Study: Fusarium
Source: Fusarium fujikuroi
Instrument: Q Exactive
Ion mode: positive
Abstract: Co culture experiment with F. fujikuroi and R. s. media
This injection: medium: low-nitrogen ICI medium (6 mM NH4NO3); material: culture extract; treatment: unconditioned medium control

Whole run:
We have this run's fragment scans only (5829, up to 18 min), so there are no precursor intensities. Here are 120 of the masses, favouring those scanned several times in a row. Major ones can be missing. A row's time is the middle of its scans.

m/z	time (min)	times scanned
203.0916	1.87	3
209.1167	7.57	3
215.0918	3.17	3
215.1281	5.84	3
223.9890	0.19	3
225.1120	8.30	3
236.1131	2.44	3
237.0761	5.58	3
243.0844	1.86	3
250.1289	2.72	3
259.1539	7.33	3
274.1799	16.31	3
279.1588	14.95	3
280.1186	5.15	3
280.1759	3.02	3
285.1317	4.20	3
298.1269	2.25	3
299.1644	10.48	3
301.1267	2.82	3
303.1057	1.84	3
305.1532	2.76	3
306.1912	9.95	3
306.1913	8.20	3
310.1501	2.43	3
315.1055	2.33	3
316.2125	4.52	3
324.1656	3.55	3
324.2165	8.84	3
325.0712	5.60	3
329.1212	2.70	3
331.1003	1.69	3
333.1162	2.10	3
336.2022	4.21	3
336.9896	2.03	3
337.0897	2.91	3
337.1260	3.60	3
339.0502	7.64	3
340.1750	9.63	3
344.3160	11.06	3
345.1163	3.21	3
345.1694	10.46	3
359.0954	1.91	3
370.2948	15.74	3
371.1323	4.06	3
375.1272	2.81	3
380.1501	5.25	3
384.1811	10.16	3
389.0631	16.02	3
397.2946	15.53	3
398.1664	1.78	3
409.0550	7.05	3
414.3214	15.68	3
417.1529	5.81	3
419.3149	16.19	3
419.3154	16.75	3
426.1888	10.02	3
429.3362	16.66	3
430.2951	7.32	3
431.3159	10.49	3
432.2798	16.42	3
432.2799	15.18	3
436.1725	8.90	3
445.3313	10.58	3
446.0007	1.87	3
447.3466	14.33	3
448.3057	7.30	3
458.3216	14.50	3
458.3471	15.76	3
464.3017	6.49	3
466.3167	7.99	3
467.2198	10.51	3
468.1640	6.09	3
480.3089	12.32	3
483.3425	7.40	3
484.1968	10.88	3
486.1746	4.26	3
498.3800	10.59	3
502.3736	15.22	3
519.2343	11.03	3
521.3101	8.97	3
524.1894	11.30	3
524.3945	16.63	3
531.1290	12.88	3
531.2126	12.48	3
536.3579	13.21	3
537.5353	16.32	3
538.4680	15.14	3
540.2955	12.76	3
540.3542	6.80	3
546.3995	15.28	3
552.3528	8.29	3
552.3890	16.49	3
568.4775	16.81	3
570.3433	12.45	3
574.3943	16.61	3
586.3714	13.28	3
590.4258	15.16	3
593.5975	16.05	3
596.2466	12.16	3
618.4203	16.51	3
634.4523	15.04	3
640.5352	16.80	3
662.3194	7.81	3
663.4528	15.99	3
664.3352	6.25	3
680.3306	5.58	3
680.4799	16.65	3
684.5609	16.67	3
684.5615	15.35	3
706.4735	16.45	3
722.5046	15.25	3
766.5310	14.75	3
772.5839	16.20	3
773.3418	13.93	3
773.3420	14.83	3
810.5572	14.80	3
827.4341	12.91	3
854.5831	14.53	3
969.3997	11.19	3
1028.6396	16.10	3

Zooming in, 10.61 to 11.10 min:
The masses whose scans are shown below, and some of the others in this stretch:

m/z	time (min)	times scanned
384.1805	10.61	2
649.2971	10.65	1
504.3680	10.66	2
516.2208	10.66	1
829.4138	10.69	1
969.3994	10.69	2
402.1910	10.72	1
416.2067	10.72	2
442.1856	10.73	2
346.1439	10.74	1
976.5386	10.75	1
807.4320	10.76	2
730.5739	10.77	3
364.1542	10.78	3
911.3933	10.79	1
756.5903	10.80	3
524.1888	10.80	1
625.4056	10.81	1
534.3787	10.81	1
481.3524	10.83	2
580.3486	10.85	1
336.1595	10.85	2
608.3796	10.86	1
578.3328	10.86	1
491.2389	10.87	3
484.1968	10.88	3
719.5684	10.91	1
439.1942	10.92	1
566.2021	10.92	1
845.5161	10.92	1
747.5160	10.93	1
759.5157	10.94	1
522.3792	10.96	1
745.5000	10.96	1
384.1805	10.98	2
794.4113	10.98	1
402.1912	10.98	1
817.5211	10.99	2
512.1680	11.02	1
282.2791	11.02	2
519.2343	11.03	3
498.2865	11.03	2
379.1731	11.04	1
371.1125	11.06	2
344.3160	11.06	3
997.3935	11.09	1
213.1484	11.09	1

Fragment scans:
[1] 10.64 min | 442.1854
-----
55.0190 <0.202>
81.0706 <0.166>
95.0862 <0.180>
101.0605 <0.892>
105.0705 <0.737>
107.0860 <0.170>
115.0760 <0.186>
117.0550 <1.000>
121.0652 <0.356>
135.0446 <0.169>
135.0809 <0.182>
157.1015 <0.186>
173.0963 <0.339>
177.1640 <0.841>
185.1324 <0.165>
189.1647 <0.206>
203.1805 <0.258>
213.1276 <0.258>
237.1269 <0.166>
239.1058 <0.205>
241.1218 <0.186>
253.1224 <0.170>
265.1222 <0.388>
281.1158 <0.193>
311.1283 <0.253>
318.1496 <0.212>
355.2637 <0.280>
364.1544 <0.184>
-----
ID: Likely formula C24H27NO7 ([M+H]+, ion C24H28NO7+). This scan alone may not settle the call. Estimated probability 0.72.
Peak assignments:
364.1544 C22H22NO4+ loss of C2H6O3
318.1496 C21H20NO2+
311.1283 C19H19O4+
265.1222 C18H17O2+
253.1224 C17H17O2+
213.1276 C15H17O+
203.1805 C15H23+
189.1647 C14H21+
185.1324 C14H17+
177.1640 C13H21+
173.0963 C12H13O+
157.1015 C12H13+
135.0809 C9H11O+
135.0446 C8H7O2+
121.0652 C8H9O+
117.0550 C5H9O3+
115.0760 C6H11O2+
107.0860 C8H11+
105.0705 C8H9+
101.0605 C5H9O2+
95.0862 C7H11+
81.0706 C6H9+
55.0190 C3H3O+
Possible structures for C24H27NO7 [M+H]+ (probability):
Platensimycin, CC12CC34C=CC(=O)C(C)(CCC(=O)Nc5c(O)ccc(C(=O)O)c5O)C3C(CC1C4)O2 20%
Platencin A1, C=C1CC23C=CC(=O)C(C)(CCC(=O)Nc4c(O)ccc(C(=O)O)c4O)C2CC1CC3O 4%
not listed 76%

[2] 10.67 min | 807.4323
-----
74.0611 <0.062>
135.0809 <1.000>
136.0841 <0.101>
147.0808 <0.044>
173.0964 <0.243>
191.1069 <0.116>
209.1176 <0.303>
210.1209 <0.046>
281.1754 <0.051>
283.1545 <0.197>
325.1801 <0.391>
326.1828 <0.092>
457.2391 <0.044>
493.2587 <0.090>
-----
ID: Small ions: 135.0809 C9H11O+, 74.0611 C3H8NO+.

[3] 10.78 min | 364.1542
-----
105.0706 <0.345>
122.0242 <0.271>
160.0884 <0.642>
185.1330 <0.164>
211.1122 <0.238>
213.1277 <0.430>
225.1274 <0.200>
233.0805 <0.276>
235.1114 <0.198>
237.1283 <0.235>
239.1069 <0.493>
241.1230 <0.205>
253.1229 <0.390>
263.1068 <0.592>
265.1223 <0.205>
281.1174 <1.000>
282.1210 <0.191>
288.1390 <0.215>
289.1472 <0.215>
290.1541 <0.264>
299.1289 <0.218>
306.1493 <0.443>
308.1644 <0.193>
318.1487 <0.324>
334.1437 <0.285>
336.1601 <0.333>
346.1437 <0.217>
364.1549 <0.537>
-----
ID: Composition C22H22NO4+; not identified further. Estimated probability 0.98.
Peak assignments:
364.1549 C22H22NO4+ (precursor)
346.1437 C22H20NO3+ loss of H2O
336.1601 C21H22NO3+ loss of CO
334.1437 C21H20NO3+ loss of CH2O
318.1487 C21H20NO2+ loss of CH2O2
308.1644 C20H22NO2+ loss of C2O2
306.1493 C20H20NO2+ loss of C2H2O2
299.1289 C18H19O4+ loss of C4H3N
290.1541 C20H20NO+ loss of C2H2O3
289.1472 C20H19NO+•
288.1390 C20H18NO+ loss of C2H4O3
281.1174 C18H17O3+ loss of C4H5NO
265.1223 C18H17O2+ loss of C4H5NO2
263.1068 C18H15O2+
253.1229 C17H17O2+
241.1230 C16H17O2+
239.1069 C16H15O2+
237.1283 C17H17O+
235.1114 C17H15O+
233.0805 C13H13O4+
225.1274 C16H17O+
213.1277 C15H17O+
211.1122 C15H15O+
185.1330 C14H17+
160.0884 C11H12O+•
122.0242 C6H4NO2+
105.0706 C8H9+

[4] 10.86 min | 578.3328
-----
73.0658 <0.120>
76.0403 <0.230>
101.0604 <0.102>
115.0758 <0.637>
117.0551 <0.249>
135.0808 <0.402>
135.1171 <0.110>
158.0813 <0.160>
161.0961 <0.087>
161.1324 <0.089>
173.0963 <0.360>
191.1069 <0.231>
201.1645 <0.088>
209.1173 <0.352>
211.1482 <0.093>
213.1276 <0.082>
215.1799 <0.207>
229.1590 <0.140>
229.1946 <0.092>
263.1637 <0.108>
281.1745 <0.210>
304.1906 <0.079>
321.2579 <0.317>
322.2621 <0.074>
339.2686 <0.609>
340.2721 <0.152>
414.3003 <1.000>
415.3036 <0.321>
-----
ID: Likely formula C31H47NO9 ([M+H]+, ion C31H48NO9+). Estimated probability 0.81. Likely class: Steroids and steroid derivatives.
Peak assignments:
414.3003 C26H40NO3+
339.2686 C24H35O+
321.2579 C24H33+
304.1906 C18H26NO3+
281.1745 C16H25O4+
263.1637 C16H23O3+
229.1590 C16H21O+
215.1799 C16H23+
213.1276 C15H17O+
211.1482 C16H19+
209.1173 C12H17O3+
201.1645 C15H21+
191.1069 C12H15O2+
173.0963 C12H13O+
161.1324 C12H17+
161.0961 C11H13O+
158.0813 C7H12NO3+
135.1171 C10H15+
135.0808 C9H11O+
117.0551 C5H9O3+
115.0758 C6H11O2+
101.0604 C5H9O2+
76.0403 C2H6NO2+
73.0658 C4H9O+

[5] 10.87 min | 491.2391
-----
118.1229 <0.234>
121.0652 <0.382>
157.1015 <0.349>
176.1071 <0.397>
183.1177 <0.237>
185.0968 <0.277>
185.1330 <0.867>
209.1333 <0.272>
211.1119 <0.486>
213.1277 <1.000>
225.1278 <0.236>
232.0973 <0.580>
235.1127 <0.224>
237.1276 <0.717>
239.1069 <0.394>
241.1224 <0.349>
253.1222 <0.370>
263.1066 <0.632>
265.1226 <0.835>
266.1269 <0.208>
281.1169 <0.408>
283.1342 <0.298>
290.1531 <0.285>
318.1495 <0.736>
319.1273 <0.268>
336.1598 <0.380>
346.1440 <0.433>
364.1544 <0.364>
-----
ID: Likely formula C25H31NO8 ([M+NH4]+, ion C25H35N2O8+). Estimated probability 0.94.
Peak assignments:
364.1544 C22H22NO4+
346.1440 C22H20NO3+
319.1273 C13H21NO8+•
290.1531 C17H22O4+•
283.1342 C18H19O3+
281.1169 C18H17O3+
265.1226 C18H17O2+
263.1066 C18H15O2+
253.1222 C17H17O2+
241.1224 C16H17O2+
239.1069 C16H15O2+
237.1276 C17H17O+
235.1127 C17H15O+
232.0973 C13H14NO3+
225.1278 C16H17O+
213.1277 C15H17O+
211.1119 C15H15O+
209.1333 C16H17+
185.1330 C14H17+
185.0968 C13H13O+
183.1177 C14H15+
176.1071 C11H14NO+
157.1015 C12H13+
121.0652 C8H9O+
118.1229 C6H16NO+
Possible structures for C25H31NO8 [M+NH4]+ (probability):
CC=C(C=C(C)C=C(C)C=CC=C(C)C(=O)C12OC1C(O)(CCOC(C)=O)NC2=O)C(=O)OC (in silico) 12%
not listed 88%

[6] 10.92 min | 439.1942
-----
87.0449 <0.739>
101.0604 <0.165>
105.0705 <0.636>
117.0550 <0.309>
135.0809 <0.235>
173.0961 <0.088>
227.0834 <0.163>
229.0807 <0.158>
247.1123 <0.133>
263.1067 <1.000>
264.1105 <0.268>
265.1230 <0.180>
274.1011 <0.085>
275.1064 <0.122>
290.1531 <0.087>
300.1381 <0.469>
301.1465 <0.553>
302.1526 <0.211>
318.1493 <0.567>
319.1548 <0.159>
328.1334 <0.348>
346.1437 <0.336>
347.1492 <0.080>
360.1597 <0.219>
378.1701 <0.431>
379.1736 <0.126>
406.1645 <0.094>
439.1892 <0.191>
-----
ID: Ion formula probably C25H28NO6+. The selected precursor is its M+1 isotope peak. Estimated probability 0.64.

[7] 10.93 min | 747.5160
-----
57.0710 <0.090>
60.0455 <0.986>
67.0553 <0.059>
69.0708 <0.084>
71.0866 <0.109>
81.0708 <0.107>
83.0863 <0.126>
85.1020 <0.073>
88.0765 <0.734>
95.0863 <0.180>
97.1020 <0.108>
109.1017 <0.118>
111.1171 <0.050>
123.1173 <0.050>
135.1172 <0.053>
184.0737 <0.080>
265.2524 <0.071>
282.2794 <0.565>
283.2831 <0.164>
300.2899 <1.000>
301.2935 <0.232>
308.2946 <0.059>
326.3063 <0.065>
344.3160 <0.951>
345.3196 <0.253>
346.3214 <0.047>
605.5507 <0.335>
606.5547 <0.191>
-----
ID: Small ions: 135.1172 C10H15+, 109.1017 C8H13+, 97.1020 C7H13+, 95.0863 C7H11+, 88.0765 C4H10NO+, 85.1020 C6H13+, 83.0863 C6H11+, 81.0708 C6H9+, 69.0708 C5H9+.

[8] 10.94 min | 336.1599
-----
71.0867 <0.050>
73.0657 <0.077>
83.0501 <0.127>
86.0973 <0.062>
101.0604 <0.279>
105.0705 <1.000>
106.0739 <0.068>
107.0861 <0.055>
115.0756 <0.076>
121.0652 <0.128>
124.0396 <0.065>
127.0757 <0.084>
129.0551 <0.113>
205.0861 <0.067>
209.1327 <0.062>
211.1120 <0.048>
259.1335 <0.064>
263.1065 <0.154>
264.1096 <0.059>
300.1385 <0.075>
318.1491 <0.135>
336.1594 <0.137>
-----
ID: Composition C21H22NO3+; not identified further. Estimated probability 0.98.
Peak assignments:
336.1594 C21H22NO3+ (precursor)
318.1491 C21H20NO2+ loss of H2O
300.1385 C21H18NO+ loss of 2 H2O
263.1065 C18H15O2+ loss of C3H7NO
259.1335 C16H19O3+ loss of C5H3N
211.1120 C15H15O+
209.1327 C16H17+
205.0861 C12H13O3+
129.0551 C6H9O3+
127.0757 C7H11O2+
124.0396 C6H6NO2+
121.0652 C8H9O+
115.0756 C6H11O2+
107.0861 C8H11+
105.0705 C8H9+
101.0604 C5H9O2+
86.0973 C5H12N+
83.0501 C5H7O+
73.0657 C4H9O+
71.0867 C5H11+

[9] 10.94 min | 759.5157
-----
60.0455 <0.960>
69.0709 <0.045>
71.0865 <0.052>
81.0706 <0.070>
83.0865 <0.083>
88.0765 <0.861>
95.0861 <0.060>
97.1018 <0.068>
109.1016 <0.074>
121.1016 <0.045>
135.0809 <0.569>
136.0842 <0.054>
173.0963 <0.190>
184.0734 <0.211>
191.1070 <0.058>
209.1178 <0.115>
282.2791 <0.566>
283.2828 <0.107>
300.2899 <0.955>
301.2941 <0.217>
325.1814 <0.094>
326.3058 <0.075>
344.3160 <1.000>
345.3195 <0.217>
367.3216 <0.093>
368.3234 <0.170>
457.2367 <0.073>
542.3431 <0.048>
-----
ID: Small ions: 135.0809 C9H11O+, 109.1016 C8H13+, 97.1018 C7H13+, 95.0861 C7H11+, 88.0765 C4H10NO+, 83.0865 C6H11+, 81.0706 C6H9+, 71.0865 C5H11+.

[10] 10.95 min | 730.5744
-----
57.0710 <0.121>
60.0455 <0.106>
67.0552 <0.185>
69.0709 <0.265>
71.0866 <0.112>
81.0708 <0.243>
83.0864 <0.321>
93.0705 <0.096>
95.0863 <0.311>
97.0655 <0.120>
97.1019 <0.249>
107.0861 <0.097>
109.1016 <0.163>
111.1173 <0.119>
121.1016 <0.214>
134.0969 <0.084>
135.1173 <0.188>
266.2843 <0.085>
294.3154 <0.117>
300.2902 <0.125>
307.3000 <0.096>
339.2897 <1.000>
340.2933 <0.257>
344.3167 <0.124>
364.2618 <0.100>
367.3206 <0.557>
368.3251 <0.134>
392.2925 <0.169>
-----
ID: Composition C41H81NO7P+; not identified further. Estimated probability 1.00. Likely class: Glycerophospholipids.
Peak assignments:
392.2925 C20H43NO4P+
367.3206 C23H43O3+
364.2618 C18H39NO4P+
344.3167 C20H42NO3+
339.2897 C21H39O3+
307.3000 C21H39O+
300.2902 C18H38NO2+
294.3154 C20H40N+
266.2843 C18H36N+
135.1173 C10H15+
134.0969 C9H12N+
121.1016 C9H13+
111.1173 C8H15+
109.1016 C8H13+
107.0861 C8H11+
97.1019 C7H13+
97.0655 C6H9O+
95.0863 C7H11+
93.0705 C7H9+
83.0864 C6H11+
81.0708 C6H9+
71.0866 C5H11+
69.0709 C5H9+
67.0552 C5H7+
60.0455 C2H6NO+
57.0710 C4H9+

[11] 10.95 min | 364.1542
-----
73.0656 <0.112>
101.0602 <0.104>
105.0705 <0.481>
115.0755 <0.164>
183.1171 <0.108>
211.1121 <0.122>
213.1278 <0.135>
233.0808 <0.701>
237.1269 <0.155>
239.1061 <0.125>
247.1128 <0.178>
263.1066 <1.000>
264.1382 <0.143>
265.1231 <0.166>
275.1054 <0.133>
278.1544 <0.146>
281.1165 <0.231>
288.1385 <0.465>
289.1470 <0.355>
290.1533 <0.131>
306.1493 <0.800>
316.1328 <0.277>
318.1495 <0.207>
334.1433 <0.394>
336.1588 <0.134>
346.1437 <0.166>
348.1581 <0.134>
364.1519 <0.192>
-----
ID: Composition C22H22NO4+; not identified further. Estimated probability 0.99.
Peak assignments:
364.1519 C22H22NO4+ (precursor)
346.1437 C22H20NO3+ loss of H2O
334.1433 C21H20NO3+ loss of CH2O
318.1495 C21H20NO2+ loss of CH2O2
316.1328 C21H18NO2+ loss of CH4O2
306.1493 C20H20NO2+ loss of C2H2O2
289.1470 C20H19NO+•
288.1385 C20H18NO+ loss of C2H4O3
278.1544 C19H20NO+ loss of C3H2O3
265.1231 C18H17O2+ loss of C4H5NO2
264.1382 C18H18NO+
263.1066 C18H15O2+
247.1128 C18H15O+
233.0808 C13H13O4+
213.1278 C15H17O+
211.1121 C15H15O+
183.1171 C14H15+
115.0755 C6H11O2+
105.0705 C8H9+
101.0602 C5H9O2+
73.0656 C4H9O+

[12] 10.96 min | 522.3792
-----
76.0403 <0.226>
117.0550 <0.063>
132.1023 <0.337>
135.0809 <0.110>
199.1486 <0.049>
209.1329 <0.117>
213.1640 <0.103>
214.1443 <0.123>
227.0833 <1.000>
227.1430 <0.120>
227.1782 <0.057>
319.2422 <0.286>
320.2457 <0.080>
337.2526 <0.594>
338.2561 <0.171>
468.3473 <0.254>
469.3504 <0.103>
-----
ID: Composition C30H52NO6+; not identified further.

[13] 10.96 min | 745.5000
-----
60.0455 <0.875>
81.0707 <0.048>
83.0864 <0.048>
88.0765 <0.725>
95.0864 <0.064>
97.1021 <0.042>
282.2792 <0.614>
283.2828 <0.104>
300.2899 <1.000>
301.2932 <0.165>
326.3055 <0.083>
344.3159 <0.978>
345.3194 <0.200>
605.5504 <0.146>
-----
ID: Small ions: 95.0864 C7H11+, 88.0765 C4H10NO+.

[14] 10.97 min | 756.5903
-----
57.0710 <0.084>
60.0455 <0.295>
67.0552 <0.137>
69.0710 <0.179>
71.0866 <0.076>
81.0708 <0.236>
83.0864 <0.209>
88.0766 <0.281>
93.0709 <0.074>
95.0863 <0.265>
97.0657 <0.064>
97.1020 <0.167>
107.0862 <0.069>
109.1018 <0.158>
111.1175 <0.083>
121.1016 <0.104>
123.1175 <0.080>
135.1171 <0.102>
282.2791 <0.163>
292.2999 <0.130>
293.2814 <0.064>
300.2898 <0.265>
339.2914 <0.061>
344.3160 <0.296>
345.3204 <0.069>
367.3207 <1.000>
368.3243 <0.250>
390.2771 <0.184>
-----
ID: Composition C43H83NO7P+; not identified further. Estimated probability 1.00. Likely class: Glycerophospholipids.
Peak assignments:
390.2771 C20H41NO4P+
367.3207 C23H43O3+
344.3160 C20H42NO3+
339.2914 C21H39O3+
300.2898 C18H38NO2+
292.2999 C20H38N+
282.2791 C18H36NO+
135.1171 C10H15+
123.1175 C9H15+
121.1016 C9H13+
111.1175 C8H15+
109.1018 C8H13+
107.0862 C8H11+
97.1020 C7H13+
97.0657 C6H9O+
95.0863 C7H11+
93.0709 C7H9+
88.0766 C4H10NO+
83.0864 C6H11+
81.0708 C6H9+
71.0866 C5H11+
69.0710 C5H9+
67.0552 C5H7+
60.0455 C2H6NO+
57.0710 C4H9+

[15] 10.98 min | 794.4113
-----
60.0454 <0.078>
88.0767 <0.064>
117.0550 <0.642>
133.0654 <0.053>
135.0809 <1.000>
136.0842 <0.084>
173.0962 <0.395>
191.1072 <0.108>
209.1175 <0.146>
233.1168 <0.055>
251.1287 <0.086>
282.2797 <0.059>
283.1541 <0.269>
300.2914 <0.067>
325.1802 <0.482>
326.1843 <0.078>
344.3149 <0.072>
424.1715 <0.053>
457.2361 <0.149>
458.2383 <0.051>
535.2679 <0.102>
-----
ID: Likely formula C44H56O12 ([M+NH4]+, ion C44H60NO12+). Estimated probability 0.84.
Peak assignments:
424.1715 C31H22NO+
325.1802 C21H25O3+
300.2914 C18H38NO2+
283.1541 C15H23O5+
282.2797 C18H36NO+
251.1287 C14H19O4+
233.1168 C14H17O3+
209.1175 C12H17O3+
191.1072 C12H15O2+
173.0962 C12H13O+
135.0809 C9H11O+
133.0654 C9H9O+
117.0550 C5H9O3+
Possible structures for C44H56O12 [M+NH4]+ (probability):
CC(=O)OCC(O)COc1ccc(C(C)(C)c2ccc(OCC(O)COc3ccc(C(C)(C)c4ccc(OCC(O)COCC(O)CO)cc4)cc3)cc2)cc1 (in silico) 12%
not listed 88%

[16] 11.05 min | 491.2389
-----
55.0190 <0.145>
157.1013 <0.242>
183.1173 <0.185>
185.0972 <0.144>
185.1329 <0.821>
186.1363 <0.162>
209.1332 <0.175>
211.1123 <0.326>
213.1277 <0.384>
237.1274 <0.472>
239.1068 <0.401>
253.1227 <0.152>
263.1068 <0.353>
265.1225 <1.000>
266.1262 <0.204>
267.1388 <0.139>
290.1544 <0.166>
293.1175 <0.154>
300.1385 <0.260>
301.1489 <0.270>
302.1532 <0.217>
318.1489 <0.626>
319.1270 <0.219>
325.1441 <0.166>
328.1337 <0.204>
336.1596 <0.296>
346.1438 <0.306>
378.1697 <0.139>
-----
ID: Likely formula C25H31NO8 ([M+NH4]+, ion C25H35N2O8+). Estimated probability 0.96.
Peak assignments:
378.1697 C23H24NO4+
346.1438 C22H20NO3+
328.1337 C22H18NO2+
325.1441 C20H21O4+
319.1270 C13H21NO8+•
302.1532 C18H22O4+•
267.1388 C18H19O2+
265.1225 C18H17O2+
263.1068 C18H15O2+
253.1227 C17H17O2+
239.1068 C16H15O2+
237.1274 C17H17O+
213.1277 C15H17O+
211.1123 C15H15O+
209.1332 C16H17+
185.1329 C14H17+
185.0972 C13H13O+
183.1173 C14H15+
157.1013 C12H13+
55.0190 C3H3O+
Possible structures for C25H31NO8 [M+NH4]+ (probability):
CC=C(C=C(C)C=C(C)C=CC=C(C)C(=O)C12OC1C(O)(CCOC(C)=O)NC2=O)C(=O)OC (in silico) 12%
not listed 88%

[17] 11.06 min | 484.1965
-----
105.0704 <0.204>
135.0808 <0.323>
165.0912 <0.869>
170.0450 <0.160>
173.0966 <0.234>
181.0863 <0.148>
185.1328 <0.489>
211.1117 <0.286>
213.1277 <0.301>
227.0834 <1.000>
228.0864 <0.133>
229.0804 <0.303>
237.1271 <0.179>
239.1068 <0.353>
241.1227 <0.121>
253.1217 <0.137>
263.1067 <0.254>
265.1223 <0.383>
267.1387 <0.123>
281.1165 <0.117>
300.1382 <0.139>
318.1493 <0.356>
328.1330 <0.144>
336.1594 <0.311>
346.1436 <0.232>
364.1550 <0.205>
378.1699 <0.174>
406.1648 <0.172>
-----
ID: Likely formula C26H29NO8 ([M+H]+, ion C26H30NO8+). This scan alone may not settle the call. Estimated probability 0.80.
Peak assignments:
406.1648 C24H24NO5+ loss of C2H6O3
378.1699 C23H24NO4+
364.1550 C22H22NO4+
346.1436 C22H20NO3+
336.1594 C21H22NO3+
328.1330 C19H20O5+•
318.1493 C21H20NO2+
300.1382 C21H18NO+
267.1387 C18H19O2+
265.1223 C18H17O2+
263.1067 C18H15O2+
241.1227 C16H17O2+
239.1068 C16H15O2+
237.1271 C17H17O+
213.1277 C15H17O+
211.1117 C15H15O+
185.1328 C14H17+
181.0863 C10H13O3+
173.0966 C12H13O+
170.0450 C7H8NO4+
165.0912 C10H13O2+
135.0808 C9H11O+
105.0704 C8H9+

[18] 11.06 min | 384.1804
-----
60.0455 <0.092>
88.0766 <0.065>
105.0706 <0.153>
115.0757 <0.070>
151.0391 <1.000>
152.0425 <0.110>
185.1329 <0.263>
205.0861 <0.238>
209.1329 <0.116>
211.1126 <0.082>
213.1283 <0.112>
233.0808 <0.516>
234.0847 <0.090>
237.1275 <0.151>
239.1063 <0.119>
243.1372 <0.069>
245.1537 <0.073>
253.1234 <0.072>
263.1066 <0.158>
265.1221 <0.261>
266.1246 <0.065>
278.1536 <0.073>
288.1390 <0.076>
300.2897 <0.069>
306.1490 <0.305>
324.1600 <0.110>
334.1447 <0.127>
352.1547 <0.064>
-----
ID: Composition C22H26NO5+; not identified further. Estimated probability 0.97.
Peak assignments:
352.1547 C21H22NO4+ loss of CH4O
334.1447 C21H20NO3+
324.1600 C20H22NO3+ loss of C2H4O2
306.1490 C20H20NO2+ loss of C2H6O3
288.1390 C20H18NO+
278.1536 C19H20NO+
265.1221 C18H17O2+
263.1066 C18H15O2+
253.1234 C17H17O2+
245.1537 C16H21O2+
239.1063 C16H15O2+
237.1275 C17H17O+
233.0808 C13H13O4+
213.1283 C15H17O+
211.1126 C15H15O+
209.1329 C16H17+
205.0861 C12H13O3+
185.1329 C14H17+
151.0391 C8H7O3+
115.0757 C6H11O2+
105.0706 C8H9+
88.0766 C4H10NO+
60.0455 C2H6NO+

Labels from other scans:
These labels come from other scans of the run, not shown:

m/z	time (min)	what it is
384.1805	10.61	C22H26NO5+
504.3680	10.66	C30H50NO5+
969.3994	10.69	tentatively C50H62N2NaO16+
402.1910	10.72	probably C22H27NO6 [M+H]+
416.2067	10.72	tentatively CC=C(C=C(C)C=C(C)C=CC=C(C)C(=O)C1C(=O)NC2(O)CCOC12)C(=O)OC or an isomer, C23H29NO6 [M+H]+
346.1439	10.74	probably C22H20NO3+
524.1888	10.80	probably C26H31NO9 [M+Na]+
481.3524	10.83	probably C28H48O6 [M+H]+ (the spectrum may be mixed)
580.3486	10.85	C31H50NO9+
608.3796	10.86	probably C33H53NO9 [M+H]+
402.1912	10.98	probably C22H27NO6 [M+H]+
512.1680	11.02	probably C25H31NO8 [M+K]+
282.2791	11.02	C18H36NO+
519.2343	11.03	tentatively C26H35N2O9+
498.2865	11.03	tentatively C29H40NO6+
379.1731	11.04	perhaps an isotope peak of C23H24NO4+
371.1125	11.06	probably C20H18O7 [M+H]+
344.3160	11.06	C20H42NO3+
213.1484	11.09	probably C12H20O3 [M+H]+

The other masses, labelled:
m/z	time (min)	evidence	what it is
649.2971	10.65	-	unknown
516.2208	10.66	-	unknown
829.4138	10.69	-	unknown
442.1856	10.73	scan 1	probably C24H27NO7 [M+H]+
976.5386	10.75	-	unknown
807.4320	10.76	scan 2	unknown
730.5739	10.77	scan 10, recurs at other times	C41H81NO7P+ (perhaps background, or a peak's tail)
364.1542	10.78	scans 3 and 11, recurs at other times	C22H22NO4+ (perhaps background, or a peak's tail)
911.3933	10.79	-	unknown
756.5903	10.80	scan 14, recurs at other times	C43H83NO7P+ (perhaps background, or a peak's tail)
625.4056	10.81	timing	probably [M+NH4]+ of the molecule that gives 608.3796 (C33H53NO9)
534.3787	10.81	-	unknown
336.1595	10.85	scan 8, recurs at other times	C21H22NO3+ (perhaps background, or a peak's tail)
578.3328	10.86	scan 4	probably C31H47NO9 [M+H]+
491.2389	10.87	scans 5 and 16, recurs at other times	probably C25H31NO8 [M+NH4]+ (perhaps background, or a peak's tail)
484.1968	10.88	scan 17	probably C26H29NO8 [M+H]+
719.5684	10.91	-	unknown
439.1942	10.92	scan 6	perhaps an isotope peak of C25H28NO6+
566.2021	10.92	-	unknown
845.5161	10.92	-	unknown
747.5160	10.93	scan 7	unknown
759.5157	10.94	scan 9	unknown
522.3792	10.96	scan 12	probably C30H52NO6+
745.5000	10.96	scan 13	unknown
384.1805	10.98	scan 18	C22H26NO5+
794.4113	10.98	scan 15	probably C44H56O12 [M+NH4]+
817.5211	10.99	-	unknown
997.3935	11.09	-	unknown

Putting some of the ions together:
- At 10.86 min, 2 masses probably come from one molecule, C33H53NO9: 608.3796 [M+H]+ and 625.4056 [M+NH4]+.